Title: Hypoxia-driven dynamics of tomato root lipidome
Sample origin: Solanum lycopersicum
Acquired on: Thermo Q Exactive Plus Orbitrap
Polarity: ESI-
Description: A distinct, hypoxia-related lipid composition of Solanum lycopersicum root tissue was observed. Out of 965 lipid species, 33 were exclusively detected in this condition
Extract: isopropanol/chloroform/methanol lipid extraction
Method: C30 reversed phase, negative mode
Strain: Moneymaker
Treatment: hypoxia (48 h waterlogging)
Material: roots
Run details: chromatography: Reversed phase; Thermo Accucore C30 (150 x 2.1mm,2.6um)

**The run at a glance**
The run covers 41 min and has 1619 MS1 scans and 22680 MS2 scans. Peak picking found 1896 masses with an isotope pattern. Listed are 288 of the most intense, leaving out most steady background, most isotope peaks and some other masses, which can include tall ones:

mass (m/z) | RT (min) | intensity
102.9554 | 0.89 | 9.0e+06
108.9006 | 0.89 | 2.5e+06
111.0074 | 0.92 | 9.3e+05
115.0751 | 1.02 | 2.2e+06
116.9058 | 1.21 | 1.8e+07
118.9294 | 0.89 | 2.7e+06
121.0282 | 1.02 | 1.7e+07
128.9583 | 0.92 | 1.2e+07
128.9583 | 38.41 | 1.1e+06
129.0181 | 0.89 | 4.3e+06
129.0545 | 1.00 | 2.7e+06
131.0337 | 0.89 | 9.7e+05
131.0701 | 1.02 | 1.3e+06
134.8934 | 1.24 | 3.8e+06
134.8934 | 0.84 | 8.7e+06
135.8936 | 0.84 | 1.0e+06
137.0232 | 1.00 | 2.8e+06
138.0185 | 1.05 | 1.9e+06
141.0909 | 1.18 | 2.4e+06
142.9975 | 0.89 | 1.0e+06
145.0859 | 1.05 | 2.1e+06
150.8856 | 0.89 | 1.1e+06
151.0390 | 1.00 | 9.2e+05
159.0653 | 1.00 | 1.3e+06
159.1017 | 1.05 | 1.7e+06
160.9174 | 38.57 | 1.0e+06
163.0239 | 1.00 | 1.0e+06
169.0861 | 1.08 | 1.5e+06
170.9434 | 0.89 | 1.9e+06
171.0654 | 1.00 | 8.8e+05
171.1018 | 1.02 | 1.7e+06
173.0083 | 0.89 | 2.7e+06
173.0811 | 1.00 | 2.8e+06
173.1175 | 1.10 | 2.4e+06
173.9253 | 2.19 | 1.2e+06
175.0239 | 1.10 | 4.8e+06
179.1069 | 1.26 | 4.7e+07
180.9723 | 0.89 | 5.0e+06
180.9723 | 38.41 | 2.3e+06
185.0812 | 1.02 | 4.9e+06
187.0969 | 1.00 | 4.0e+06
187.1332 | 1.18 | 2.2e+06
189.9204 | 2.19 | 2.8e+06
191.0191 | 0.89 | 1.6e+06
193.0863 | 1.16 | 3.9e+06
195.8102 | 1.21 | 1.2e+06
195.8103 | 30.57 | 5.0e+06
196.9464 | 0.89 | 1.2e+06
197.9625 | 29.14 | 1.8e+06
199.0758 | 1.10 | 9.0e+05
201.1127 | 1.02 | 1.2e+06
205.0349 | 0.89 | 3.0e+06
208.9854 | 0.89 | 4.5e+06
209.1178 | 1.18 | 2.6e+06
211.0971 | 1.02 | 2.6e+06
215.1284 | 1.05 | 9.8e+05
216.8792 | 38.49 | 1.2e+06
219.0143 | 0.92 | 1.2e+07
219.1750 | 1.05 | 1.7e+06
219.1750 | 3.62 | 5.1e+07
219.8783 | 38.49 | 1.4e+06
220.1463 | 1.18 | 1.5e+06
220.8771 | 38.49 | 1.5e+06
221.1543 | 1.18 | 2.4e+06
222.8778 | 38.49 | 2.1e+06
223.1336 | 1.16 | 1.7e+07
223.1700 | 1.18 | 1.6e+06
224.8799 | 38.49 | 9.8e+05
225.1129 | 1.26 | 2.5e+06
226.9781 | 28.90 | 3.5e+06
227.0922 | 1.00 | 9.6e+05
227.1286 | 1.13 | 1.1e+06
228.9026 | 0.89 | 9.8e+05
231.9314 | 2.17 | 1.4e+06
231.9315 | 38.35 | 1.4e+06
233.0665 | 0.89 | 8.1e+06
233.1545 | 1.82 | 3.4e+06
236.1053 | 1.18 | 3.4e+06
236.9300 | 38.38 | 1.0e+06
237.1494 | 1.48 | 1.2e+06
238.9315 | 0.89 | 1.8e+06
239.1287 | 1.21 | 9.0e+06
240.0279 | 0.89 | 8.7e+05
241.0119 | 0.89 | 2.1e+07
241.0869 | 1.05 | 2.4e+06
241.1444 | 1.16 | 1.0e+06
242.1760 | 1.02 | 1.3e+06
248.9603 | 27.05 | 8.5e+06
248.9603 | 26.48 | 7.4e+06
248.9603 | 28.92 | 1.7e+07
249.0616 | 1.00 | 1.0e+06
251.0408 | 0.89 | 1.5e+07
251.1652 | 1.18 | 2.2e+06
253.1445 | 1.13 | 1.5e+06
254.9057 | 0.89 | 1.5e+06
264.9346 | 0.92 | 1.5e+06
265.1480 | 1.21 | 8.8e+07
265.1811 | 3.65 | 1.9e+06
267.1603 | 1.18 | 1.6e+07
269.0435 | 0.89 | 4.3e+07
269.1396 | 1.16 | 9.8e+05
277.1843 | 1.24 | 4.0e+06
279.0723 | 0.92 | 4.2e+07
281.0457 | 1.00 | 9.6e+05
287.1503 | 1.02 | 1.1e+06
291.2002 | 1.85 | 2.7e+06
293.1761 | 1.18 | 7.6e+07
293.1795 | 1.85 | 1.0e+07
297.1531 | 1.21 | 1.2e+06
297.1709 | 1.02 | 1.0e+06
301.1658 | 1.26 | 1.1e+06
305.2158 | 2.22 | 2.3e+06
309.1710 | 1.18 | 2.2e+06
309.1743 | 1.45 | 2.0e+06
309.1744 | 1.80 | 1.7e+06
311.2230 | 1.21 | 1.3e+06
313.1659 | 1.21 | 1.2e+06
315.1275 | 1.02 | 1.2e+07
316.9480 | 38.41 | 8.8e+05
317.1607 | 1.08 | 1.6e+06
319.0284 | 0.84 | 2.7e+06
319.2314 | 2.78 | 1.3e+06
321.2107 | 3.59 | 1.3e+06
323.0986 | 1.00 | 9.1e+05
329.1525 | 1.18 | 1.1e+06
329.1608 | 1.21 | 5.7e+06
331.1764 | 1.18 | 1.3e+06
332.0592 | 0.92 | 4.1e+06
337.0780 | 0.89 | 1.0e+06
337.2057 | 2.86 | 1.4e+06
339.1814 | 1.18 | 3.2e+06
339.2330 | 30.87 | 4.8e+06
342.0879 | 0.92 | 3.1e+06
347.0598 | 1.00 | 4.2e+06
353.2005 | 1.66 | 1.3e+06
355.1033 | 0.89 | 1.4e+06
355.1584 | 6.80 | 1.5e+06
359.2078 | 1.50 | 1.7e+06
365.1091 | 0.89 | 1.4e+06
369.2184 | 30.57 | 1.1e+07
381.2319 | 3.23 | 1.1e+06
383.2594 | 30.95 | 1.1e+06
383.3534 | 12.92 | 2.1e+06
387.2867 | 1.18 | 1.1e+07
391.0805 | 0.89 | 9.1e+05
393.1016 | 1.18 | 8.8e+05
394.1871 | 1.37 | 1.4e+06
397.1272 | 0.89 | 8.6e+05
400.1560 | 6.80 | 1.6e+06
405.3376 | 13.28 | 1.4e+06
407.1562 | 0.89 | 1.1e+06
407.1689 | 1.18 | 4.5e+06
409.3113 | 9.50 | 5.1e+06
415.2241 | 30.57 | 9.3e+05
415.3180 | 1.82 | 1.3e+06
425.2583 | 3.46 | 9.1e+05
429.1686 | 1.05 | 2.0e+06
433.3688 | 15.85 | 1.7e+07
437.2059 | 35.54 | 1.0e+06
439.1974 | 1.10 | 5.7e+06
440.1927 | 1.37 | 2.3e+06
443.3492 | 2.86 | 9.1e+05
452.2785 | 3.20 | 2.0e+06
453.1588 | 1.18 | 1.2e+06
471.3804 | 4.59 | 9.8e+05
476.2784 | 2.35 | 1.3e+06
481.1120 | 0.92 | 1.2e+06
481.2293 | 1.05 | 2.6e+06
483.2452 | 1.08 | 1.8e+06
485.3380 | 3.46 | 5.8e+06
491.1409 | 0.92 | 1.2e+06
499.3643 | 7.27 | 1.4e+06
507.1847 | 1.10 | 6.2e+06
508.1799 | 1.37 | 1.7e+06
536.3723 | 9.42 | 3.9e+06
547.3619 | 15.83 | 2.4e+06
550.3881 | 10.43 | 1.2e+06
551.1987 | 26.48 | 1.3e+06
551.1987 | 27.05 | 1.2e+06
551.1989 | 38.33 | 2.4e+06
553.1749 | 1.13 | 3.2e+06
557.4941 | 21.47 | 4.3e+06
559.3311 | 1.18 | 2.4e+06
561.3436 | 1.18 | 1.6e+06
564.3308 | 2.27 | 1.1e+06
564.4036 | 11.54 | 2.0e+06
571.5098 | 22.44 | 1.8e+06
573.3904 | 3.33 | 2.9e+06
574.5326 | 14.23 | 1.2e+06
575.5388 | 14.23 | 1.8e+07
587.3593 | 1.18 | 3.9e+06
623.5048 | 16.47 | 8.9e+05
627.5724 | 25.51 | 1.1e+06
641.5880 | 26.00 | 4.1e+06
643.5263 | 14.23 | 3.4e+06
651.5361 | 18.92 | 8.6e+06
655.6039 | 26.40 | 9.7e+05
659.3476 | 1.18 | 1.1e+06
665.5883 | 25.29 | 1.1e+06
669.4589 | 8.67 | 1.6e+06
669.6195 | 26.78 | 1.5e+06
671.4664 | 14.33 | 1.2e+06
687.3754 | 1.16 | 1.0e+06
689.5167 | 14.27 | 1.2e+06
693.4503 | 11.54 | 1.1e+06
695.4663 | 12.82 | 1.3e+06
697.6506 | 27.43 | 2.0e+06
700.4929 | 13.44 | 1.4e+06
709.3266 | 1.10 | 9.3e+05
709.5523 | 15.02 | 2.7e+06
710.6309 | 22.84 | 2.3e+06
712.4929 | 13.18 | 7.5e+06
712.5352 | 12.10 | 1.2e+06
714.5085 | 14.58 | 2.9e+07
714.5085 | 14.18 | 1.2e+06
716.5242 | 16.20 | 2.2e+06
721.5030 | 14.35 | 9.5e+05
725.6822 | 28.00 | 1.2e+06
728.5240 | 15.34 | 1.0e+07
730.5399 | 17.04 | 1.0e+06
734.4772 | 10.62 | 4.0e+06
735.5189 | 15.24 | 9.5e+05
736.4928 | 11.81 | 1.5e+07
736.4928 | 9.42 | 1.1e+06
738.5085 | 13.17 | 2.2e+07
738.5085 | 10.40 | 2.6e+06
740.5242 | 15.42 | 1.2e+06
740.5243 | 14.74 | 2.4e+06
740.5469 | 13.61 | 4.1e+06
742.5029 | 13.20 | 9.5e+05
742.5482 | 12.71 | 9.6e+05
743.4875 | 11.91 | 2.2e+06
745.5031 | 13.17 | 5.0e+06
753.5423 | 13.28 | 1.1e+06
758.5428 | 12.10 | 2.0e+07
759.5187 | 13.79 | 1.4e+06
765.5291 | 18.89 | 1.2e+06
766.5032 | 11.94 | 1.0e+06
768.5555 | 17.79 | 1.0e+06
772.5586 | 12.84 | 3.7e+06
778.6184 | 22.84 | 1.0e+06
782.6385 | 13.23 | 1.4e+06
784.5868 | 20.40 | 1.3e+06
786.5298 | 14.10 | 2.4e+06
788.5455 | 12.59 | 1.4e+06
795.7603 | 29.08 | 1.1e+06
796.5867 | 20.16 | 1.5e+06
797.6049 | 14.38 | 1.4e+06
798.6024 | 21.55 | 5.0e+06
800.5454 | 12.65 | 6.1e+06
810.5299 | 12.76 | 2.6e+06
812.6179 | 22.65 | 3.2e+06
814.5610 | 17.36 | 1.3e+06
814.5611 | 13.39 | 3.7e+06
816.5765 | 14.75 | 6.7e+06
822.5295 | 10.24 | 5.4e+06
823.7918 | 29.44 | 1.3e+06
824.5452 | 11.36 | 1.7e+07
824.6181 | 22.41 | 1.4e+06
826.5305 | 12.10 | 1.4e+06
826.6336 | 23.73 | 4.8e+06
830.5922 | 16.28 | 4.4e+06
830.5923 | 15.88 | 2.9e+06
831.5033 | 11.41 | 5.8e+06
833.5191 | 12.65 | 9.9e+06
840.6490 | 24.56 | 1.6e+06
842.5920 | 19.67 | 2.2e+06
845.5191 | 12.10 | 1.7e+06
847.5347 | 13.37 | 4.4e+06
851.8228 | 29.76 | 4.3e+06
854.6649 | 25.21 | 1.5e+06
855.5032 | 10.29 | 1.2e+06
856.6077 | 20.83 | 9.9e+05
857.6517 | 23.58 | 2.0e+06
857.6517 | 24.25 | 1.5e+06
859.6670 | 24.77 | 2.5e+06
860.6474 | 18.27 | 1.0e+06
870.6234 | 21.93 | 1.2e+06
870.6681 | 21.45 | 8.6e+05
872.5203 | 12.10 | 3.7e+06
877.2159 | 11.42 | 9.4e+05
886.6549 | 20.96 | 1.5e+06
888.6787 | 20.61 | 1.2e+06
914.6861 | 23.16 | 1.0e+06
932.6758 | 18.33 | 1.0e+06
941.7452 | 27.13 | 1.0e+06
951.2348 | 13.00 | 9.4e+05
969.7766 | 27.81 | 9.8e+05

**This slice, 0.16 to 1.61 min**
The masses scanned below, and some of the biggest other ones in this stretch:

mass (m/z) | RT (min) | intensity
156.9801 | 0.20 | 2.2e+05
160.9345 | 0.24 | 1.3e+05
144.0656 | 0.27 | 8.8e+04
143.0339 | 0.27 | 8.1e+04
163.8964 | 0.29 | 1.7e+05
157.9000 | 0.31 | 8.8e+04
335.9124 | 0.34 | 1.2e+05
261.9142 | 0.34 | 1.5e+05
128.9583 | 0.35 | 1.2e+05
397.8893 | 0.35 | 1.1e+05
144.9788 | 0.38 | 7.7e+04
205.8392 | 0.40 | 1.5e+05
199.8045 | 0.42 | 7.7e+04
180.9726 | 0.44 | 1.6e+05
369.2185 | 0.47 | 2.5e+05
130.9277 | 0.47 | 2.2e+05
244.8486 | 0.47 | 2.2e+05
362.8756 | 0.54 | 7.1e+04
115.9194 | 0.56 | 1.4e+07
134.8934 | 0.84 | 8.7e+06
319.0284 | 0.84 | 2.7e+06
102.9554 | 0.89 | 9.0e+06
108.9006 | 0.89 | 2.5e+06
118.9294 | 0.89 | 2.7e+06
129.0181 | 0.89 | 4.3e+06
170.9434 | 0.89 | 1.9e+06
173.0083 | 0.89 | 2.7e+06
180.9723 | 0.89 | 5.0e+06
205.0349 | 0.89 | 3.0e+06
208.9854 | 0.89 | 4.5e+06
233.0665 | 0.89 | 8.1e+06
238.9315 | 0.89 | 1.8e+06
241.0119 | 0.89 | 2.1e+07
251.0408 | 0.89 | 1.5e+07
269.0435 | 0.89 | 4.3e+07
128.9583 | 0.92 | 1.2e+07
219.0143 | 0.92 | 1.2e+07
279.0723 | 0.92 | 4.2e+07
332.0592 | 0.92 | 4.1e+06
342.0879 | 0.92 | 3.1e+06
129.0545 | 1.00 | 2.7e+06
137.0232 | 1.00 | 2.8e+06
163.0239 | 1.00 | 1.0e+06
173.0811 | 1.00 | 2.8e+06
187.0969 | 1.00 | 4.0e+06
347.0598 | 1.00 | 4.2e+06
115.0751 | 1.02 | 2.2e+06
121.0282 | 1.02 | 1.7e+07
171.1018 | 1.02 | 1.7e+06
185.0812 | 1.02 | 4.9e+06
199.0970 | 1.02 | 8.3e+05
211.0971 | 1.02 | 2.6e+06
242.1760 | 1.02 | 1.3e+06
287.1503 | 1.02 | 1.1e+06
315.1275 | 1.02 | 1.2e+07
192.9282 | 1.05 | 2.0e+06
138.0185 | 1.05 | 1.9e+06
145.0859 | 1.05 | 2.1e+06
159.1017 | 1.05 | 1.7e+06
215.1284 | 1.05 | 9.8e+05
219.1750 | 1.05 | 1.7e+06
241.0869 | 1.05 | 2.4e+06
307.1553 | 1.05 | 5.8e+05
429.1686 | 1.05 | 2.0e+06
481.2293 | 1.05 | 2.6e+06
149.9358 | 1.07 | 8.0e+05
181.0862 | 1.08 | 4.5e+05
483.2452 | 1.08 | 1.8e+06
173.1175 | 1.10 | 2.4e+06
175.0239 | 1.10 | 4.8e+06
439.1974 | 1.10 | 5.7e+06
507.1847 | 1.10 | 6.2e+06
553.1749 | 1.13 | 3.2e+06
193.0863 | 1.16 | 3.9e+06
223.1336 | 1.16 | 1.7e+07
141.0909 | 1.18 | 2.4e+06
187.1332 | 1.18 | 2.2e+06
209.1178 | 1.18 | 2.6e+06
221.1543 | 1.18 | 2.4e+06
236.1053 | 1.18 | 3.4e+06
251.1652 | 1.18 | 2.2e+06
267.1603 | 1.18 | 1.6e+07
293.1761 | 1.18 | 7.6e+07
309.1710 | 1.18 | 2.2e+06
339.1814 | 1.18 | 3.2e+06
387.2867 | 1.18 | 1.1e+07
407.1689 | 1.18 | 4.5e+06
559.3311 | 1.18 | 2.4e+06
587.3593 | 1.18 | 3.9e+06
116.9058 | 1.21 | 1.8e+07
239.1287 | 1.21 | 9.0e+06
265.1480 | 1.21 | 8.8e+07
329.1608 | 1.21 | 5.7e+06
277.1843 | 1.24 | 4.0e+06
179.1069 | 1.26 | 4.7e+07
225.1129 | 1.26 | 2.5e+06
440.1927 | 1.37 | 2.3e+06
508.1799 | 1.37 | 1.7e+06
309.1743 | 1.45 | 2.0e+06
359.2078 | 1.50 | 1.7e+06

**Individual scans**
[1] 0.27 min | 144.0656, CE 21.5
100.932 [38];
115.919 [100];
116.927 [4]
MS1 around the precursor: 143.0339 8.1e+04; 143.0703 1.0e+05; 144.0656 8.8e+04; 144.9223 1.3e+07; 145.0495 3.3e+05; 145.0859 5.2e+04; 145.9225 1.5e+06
Reads as inorganic or metal-containing ion.

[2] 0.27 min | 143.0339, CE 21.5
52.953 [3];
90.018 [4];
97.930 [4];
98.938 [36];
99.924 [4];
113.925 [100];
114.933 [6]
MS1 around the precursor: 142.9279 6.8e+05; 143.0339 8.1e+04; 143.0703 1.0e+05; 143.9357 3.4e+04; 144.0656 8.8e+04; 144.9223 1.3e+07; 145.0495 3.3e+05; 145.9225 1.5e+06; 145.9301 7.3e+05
Reads as inorganic or metal-containing ion. The spectrum may be mixed.

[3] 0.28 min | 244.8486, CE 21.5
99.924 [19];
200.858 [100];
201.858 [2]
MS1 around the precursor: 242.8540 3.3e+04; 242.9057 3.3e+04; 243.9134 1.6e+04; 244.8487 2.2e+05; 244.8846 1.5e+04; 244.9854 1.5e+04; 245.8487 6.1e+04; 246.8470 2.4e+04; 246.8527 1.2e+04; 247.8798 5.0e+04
Reads as inorganic or metal-containing ion. This scan alone may not settle the call.

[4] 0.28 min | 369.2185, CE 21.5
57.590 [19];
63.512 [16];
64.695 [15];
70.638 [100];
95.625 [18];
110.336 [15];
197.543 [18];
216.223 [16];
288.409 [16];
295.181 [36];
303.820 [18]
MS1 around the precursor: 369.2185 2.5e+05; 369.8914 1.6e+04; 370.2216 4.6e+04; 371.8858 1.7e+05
Tentative composition C22H29N2O3-. This scan alone may not settle the call. Some main peaks are unassigned, so the spectrum may be mixed.

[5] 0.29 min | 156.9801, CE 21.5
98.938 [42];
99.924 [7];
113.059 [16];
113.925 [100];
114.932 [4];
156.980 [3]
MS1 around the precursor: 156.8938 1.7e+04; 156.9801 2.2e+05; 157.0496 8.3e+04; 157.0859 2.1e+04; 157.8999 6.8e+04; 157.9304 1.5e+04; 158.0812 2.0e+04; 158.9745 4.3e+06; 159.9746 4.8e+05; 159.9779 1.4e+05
Reads as inorganic or metal-containing ion.

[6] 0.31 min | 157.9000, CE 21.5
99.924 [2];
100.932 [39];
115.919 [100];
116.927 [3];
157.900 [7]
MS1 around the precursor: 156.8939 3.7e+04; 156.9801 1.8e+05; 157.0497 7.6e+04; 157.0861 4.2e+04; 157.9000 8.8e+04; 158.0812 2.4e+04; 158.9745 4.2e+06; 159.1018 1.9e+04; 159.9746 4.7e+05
Reads as inorganic or metal-containing ion.

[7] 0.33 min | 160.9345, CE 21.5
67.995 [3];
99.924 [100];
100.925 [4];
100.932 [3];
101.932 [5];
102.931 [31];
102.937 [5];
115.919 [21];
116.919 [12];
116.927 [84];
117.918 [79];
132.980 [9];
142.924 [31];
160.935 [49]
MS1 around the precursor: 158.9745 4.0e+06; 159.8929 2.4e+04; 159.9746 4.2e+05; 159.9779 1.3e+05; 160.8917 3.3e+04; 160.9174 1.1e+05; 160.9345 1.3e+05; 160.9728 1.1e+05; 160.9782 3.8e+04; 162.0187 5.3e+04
Reads as inorganic or metal-containing ion. The spectrum may be mixed.

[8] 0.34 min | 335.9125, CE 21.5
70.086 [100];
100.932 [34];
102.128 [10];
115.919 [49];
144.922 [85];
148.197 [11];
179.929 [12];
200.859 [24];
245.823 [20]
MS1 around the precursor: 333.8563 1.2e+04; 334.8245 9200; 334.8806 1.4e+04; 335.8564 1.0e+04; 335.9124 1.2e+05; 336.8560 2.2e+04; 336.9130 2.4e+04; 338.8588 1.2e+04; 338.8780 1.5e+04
Reads as inorganic or metal-containing ion.

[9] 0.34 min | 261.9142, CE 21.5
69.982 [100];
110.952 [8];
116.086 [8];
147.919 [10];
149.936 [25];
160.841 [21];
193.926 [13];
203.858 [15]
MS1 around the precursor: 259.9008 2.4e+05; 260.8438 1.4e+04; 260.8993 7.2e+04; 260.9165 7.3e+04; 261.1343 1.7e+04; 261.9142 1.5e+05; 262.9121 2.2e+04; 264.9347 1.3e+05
Reads as inorganic or metal-containing ion.

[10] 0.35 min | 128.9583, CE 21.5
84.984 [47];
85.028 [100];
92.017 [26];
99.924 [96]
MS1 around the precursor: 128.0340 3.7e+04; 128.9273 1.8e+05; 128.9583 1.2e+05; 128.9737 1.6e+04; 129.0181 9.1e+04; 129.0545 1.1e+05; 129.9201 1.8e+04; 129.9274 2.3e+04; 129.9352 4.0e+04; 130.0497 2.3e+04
Reads as inorganic or metal-containing ion. This scan alone may not settle the call. The spectrum may be mixed.

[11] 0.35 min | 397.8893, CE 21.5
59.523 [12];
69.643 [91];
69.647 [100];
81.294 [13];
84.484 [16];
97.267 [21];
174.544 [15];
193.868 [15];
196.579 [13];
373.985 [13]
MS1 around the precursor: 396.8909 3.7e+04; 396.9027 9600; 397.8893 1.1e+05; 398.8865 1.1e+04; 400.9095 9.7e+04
Reads as inorganic or metal-containing ion. This scan alone may not settle the call.

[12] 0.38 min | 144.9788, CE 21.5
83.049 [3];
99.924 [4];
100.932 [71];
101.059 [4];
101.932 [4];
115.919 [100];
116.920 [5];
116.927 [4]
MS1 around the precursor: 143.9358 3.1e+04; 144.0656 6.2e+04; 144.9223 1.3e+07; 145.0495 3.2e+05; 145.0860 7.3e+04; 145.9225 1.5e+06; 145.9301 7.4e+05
Reads as inorganic or metal-containing ion. The spectrum may be mixed.

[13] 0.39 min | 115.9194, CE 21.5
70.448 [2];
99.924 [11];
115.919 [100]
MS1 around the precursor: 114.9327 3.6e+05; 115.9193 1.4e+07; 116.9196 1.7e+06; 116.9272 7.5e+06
Reads as inorganic or metal-containing ion. This scan alone may not settle the call.

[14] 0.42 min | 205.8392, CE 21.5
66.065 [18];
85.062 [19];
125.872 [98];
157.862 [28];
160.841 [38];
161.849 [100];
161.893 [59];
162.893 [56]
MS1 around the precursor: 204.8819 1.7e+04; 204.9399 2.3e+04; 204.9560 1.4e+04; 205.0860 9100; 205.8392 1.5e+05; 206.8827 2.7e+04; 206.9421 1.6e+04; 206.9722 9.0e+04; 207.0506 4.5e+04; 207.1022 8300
Reads as inorganic or metal-containing ion.

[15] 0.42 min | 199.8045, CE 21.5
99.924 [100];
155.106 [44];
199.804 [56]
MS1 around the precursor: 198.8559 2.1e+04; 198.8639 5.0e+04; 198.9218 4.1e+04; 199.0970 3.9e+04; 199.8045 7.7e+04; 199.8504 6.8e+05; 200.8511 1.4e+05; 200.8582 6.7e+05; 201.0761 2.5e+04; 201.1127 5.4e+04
Reads as inorganic or metal-containing ion. This scan alone may not settle the call. The spectrum may be mixed.

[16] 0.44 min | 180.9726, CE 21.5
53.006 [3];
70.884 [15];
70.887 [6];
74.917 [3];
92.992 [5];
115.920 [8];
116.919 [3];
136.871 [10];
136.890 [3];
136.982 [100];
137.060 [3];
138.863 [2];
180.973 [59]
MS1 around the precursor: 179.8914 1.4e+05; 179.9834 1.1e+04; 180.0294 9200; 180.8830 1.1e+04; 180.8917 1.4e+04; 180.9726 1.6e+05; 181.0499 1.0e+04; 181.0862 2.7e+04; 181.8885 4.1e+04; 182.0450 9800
Reads as inorganic or metal-containing ion.

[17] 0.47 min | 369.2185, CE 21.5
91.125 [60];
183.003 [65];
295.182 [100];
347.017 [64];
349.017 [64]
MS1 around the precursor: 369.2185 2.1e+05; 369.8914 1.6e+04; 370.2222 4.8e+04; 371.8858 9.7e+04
Tentative composition C22H29N2O3-. This scan alone may not settle the call. Some main peaks are unassigned, so the spectrum may be mixed.

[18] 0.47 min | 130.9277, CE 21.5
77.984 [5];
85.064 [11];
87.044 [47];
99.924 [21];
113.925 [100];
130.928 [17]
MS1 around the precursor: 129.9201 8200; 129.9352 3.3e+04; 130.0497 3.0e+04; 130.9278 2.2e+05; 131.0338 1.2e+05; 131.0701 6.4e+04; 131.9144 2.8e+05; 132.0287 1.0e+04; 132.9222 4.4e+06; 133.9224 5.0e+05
Reads as inorganic or metal-containing ion.

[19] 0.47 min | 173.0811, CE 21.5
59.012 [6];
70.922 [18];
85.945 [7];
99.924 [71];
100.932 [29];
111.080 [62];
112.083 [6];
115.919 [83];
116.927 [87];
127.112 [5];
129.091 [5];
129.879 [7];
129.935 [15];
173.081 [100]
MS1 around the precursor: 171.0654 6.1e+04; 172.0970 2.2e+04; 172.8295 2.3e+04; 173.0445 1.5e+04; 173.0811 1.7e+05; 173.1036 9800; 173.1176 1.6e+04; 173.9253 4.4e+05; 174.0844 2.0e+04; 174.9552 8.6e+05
Reads as inorganic or metal-containing ion.

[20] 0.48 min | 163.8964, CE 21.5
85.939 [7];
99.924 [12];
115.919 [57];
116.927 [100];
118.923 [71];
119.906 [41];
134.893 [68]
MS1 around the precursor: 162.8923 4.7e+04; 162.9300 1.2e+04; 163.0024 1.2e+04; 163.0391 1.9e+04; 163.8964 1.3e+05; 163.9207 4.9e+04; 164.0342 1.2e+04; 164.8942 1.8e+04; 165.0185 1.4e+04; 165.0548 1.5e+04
Reads as inorganic or metal-containing ion.

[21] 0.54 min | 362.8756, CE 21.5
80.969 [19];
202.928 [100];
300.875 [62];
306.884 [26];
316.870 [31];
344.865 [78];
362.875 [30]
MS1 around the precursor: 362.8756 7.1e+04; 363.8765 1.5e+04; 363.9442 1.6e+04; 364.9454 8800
Reads as inorganic or metal-containing ion.

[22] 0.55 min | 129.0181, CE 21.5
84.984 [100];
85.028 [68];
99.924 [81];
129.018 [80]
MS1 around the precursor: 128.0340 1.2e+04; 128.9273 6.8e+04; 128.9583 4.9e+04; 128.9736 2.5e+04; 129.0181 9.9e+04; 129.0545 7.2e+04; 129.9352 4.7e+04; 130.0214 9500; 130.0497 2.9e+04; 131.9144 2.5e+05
Reads as inorganic or metal-containing ion. This scan alone may not settle the call. The spectrum may be mixed.

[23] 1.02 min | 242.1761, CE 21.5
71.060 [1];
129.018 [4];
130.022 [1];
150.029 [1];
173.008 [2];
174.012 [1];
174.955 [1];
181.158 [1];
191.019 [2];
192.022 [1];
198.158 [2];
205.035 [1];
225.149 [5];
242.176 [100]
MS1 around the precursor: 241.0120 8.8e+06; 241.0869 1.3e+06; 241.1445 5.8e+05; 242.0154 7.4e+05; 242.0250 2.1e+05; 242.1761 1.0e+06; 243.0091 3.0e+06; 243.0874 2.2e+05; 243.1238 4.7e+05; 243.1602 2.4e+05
Tentative composition C13H24NO3-. This scan alone may not settle the call. The spectrum may be mixed.

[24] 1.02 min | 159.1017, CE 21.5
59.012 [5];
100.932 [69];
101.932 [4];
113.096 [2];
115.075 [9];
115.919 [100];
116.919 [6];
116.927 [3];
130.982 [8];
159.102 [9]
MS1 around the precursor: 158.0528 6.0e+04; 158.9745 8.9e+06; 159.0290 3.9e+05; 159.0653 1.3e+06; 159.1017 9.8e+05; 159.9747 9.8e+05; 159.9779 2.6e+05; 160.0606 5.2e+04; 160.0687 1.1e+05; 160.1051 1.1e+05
Reads as inorganic or metal-containing ion. The spectrum may be mixed.

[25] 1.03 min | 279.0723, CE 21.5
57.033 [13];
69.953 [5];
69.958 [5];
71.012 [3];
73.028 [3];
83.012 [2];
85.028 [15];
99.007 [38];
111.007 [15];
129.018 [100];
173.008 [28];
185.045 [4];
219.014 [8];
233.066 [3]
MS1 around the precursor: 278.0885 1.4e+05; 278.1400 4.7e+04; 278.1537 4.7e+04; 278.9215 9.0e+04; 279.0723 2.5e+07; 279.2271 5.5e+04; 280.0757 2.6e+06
The ion is C10H15O9-.

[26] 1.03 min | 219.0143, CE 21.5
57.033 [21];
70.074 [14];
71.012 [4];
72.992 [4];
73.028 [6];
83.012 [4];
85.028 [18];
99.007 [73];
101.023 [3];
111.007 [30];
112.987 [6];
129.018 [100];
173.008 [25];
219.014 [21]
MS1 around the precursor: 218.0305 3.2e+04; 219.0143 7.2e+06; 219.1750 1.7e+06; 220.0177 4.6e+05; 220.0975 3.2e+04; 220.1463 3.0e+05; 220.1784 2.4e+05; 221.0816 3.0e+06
Tentative composition C7H7O8-. This ion alone may not settle the call.

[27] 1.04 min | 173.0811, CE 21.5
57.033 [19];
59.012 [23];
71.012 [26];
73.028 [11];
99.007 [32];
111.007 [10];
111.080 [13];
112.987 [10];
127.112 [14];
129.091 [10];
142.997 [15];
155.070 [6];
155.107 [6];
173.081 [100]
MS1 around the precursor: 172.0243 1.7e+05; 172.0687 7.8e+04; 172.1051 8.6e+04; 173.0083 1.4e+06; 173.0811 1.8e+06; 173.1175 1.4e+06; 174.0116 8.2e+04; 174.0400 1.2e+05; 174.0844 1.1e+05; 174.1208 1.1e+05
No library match. No formula scored well. Precursor loses CO2 to 129.091. The spectrum may be mixed.

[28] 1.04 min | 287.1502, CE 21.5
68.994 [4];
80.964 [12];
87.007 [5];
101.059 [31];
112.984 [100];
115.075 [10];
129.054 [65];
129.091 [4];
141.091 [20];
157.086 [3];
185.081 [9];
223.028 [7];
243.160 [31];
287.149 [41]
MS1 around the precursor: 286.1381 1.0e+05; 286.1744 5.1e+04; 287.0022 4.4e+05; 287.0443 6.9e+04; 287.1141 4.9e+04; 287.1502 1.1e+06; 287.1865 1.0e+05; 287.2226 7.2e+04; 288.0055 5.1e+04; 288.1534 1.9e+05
The ion is C14H23O6-. This ion alone may not settle the call.

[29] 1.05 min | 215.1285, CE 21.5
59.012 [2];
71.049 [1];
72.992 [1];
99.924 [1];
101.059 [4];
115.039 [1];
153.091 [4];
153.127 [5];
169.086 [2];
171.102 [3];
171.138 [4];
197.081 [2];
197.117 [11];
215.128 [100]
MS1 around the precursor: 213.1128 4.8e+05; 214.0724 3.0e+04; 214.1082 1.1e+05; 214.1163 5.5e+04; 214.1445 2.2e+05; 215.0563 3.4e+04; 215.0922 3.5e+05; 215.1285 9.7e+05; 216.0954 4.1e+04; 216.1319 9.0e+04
Ion C11H19O4-, likely [M-H]- of C11H20O4; structure open.
Fragment ions: 169.086 C9H13O3- loss of C2H6O | 171.102 C9H15O3- loss of C2H4O | 171.138 C10H19O2- loss of CO2 | 197.117 C11H17O3- loss of H2O | 215.128 C11H19O4- precursor

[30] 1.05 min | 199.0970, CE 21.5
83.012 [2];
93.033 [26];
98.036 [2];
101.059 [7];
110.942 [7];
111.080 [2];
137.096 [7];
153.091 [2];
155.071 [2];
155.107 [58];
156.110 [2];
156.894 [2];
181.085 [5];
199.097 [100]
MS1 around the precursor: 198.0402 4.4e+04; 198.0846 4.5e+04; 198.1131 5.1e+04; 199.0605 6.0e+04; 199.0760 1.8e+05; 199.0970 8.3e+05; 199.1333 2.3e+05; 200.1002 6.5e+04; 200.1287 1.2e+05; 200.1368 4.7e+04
The ion is C10H15O4-. This scan alone may not settle the call.

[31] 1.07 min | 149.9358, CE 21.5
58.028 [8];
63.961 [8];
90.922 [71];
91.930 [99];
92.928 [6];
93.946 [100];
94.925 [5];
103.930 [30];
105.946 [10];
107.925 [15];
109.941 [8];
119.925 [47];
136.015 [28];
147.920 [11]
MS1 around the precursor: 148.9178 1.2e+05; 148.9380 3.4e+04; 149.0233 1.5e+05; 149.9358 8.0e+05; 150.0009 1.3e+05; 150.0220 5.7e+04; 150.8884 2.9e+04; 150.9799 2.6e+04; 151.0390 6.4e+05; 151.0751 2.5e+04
Reads as inorganic or metal-containing ion.

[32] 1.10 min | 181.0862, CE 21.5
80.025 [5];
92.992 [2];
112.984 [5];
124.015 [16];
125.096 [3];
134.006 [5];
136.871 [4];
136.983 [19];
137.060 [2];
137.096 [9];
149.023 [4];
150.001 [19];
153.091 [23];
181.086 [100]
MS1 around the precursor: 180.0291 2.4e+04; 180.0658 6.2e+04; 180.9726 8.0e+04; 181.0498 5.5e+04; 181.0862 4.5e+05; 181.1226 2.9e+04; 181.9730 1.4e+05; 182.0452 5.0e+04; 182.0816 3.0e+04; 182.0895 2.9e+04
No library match. No formula scored well. Precursor loses CO to 153.091, CO2 to 137.096.

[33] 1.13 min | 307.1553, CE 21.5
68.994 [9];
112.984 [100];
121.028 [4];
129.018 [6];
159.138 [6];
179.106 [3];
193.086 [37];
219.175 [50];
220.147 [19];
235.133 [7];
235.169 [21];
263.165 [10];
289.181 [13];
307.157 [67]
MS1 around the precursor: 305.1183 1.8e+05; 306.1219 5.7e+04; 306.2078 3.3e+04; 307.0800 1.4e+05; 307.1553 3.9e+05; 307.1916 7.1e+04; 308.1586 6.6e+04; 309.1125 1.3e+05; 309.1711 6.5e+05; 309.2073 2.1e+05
The ion is C17H23O5-.
Fragment ions: 159.138 C9H19O2- | 193.086 C11H13O3- | 219.175 C15H23O- loss of C2O4 | 220.147 C14H20O2-• | 235.133 C14H19O3- loss of C3H4O2 | 235.169 C15H23O2- loss of C2O3 | 263.165 C16H23O3- loss of CO2 | 307.157 C17H23O5- precursor

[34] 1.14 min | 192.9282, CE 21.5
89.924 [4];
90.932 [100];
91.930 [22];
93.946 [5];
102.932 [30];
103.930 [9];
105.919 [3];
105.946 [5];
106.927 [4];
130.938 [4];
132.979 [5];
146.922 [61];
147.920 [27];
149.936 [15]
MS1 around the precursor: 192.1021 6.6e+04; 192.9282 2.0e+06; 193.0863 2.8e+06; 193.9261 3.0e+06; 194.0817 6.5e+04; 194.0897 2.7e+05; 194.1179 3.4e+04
Reads as inorganic or metal-containing ion. The spectrum may be mixed.

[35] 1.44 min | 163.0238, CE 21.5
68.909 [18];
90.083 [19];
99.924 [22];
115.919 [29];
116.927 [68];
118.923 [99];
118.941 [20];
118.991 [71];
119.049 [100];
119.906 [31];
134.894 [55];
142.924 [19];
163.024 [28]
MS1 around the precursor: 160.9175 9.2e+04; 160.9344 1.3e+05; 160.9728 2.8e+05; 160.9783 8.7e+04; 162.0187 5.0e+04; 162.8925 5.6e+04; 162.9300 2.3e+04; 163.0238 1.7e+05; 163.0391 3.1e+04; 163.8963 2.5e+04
Reads as inorganic or metal-containing ion.

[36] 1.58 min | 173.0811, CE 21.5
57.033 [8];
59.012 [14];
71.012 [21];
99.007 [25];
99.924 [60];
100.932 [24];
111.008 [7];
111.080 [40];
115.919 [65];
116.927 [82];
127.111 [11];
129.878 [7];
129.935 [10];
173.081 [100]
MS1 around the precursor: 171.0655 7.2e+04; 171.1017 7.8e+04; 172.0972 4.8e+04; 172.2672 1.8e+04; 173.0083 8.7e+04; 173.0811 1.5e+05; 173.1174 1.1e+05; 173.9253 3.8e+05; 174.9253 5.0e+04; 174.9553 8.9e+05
Reads as inorganic or metal-containing ion. The spectrum may be mixed.

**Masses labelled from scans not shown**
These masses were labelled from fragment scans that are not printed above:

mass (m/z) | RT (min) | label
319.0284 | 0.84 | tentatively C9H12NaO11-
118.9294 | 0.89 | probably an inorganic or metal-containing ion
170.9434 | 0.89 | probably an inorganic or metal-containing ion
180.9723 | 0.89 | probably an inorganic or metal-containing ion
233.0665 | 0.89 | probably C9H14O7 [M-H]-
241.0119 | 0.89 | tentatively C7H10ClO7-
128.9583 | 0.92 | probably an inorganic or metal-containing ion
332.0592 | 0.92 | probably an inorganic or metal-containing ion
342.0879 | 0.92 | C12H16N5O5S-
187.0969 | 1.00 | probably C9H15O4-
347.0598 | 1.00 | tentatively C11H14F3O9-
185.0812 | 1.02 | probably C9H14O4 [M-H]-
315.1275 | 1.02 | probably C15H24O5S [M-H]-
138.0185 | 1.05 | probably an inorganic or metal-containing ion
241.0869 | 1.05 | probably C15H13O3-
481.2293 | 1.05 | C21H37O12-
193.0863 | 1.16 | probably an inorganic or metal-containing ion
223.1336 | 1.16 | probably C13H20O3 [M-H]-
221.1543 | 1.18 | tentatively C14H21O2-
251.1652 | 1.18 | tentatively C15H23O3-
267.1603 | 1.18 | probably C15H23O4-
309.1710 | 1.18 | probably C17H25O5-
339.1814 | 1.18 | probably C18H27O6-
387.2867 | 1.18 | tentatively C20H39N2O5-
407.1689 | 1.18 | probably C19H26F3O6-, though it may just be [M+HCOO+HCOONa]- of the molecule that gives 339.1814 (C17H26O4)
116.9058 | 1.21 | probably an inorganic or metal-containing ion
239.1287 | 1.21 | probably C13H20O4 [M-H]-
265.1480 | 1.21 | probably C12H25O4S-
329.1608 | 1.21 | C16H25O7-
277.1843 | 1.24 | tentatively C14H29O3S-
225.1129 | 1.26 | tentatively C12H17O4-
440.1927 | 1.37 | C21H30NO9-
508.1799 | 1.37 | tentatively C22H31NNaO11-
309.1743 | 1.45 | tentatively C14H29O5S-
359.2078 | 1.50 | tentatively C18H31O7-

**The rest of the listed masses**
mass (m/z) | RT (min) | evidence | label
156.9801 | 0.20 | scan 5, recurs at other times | probably an inorganic or metal-containing ion (perhaps background, or a peak's tail)
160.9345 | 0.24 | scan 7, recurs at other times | probably an inorganic or metal-containing ion (perhaps background, or a peak's tail)
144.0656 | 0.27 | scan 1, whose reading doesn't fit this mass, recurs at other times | unknown (perhaps background, or a peak's tail)
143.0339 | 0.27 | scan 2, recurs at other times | probably an inorganic or metal-containing ion (perhaps background, or a peak's tail)
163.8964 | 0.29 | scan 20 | probably an inorganic or metal-containing ion
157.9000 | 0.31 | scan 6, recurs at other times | probably an inorganic or metal-containing ion (perhaps background, or a peak's tail)
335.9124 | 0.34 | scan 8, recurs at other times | probably an inorganic or metal-containing ion (perhaps background, or a peak's tail)
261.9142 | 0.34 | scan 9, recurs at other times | probably an inorganic or metal-containing ion (perhaps background, or a peak's tail)
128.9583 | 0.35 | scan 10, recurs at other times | probably an inorganic or metal-containing ion (perhaps background, or a peak's tail)
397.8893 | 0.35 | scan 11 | probably an inorganic or metal-containing ion
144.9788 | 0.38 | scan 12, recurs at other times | probably an inorganic or metal-containing ion (perhaps background, or a peak's tail)
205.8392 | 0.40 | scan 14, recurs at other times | probably an inorganic or metal-containing ion (perhaps background, or a peak's tail)
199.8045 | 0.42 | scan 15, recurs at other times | probably an inorganic or metal-containing ion (perhaps background, or a peak's tail)
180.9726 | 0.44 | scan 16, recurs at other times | probably an inorganic or metal-containing ion (perhaps background, or a peak's tail)
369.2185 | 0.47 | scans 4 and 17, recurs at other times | tentatively C22H29N2O3- (the spectrum may be mixed) (perhaps background, or a peak's tail)
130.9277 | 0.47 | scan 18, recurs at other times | probably an inorganic or metal-containing ion (perhaps background, or a peak's tail)
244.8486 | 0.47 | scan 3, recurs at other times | probably an inorganic or metal-containing ion (perhaps background, or a peak's tail)
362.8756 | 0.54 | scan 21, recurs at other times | probably an inorganic or metal-containing ion (perhaps background, or a peak's tail)
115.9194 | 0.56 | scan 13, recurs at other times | probably an inorganic or metal-containing ion (perhaps background, or a peak's tail)
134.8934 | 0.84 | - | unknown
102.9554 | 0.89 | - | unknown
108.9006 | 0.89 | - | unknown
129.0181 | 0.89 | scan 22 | probably an inorganic or metal-containing ion
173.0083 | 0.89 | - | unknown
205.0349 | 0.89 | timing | probably [M-H]- of the molecule that gives 241.0119 (tentatively C7H10O7)
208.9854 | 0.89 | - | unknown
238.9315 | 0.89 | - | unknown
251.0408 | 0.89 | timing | probably [M+HCOO]- of the molecule that gives 241.0119 (tentatively C7H10O7)
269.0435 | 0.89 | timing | probably [M+Cl]- of the molecule that gives 233.0665 (C9H14O7)
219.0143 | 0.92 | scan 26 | tentatively C7H7O8-
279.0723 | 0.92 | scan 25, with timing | probably [M+HCOO]- of the molecule that gives 233.0665 (C9H14O7)
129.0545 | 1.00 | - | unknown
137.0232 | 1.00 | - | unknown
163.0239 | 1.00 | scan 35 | probably an inorganic or metal-containing ion
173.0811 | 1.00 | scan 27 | unknown
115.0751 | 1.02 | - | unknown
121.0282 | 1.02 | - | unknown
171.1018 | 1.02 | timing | probably an in-source fragment of the molecule that gives 215.1284 (C11H20O4)
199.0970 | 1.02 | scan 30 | probably C10H15O4-
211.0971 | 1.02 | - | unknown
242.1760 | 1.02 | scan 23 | tentatively C13H24NO3- (the spectrum may be mixed)
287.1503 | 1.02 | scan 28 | probably C14H23O6-
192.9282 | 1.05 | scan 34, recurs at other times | probably an inorganic or metal-containing ion (perhaps background, or a peak's tail)
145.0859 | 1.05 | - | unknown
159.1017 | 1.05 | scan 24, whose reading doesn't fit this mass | unknown
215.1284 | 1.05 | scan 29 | probably C11H20O4 [M-H]-
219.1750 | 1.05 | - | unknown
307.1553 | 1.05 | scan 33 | C17H23O5-
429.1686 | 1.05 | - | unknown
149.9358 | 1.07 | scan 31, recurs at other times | probably an inorganic or metal-containing ion (perhaps background, or a peak's tail)
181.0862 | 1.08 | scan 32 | unknown
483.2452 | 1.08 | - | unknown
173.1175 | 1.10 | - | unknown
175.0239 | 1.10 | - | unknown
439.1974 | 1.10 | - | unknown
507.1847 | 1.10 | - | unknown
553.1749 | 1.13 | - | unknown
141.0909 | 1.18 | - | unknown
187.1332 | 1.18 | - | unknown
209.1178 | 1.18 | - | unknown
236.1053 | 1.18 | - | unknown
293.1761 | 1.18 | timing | probably [M-H]- of the molecule that gives 339.1814 (C17H26O4)
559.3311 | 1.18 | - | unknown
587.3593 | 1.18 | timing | probably [2M-H]- of the molecule that gives 339.1814 (C17H26O4)
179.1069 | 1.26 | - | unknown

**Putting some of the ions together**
- At 0.89 min, 3 masses probably come from one molecule, C9H14O7: 233.0665 [M-H]-, 279.0723 [M+HCOO]- and 269.0435 [M+Cl]-.
- At 0.89 min, 3 masses probably come from one molecule, C7H10O7: 241.0119 [M+Cl]-, 205.0349 [M-H]- and 251.0408 [M+HCOO]-.
- At 1.05 min, 2 masses probably come from one molecule, C11H20O4: 215.1284 [M-H]- and 171.1018 fragment.
- At 1.18 min, 3 masses probably come from one molecule, C17H26O4: 339.1814 [M+HCOO]-, 293.1761 [M-H]- and 587.3593 [2M-H]-.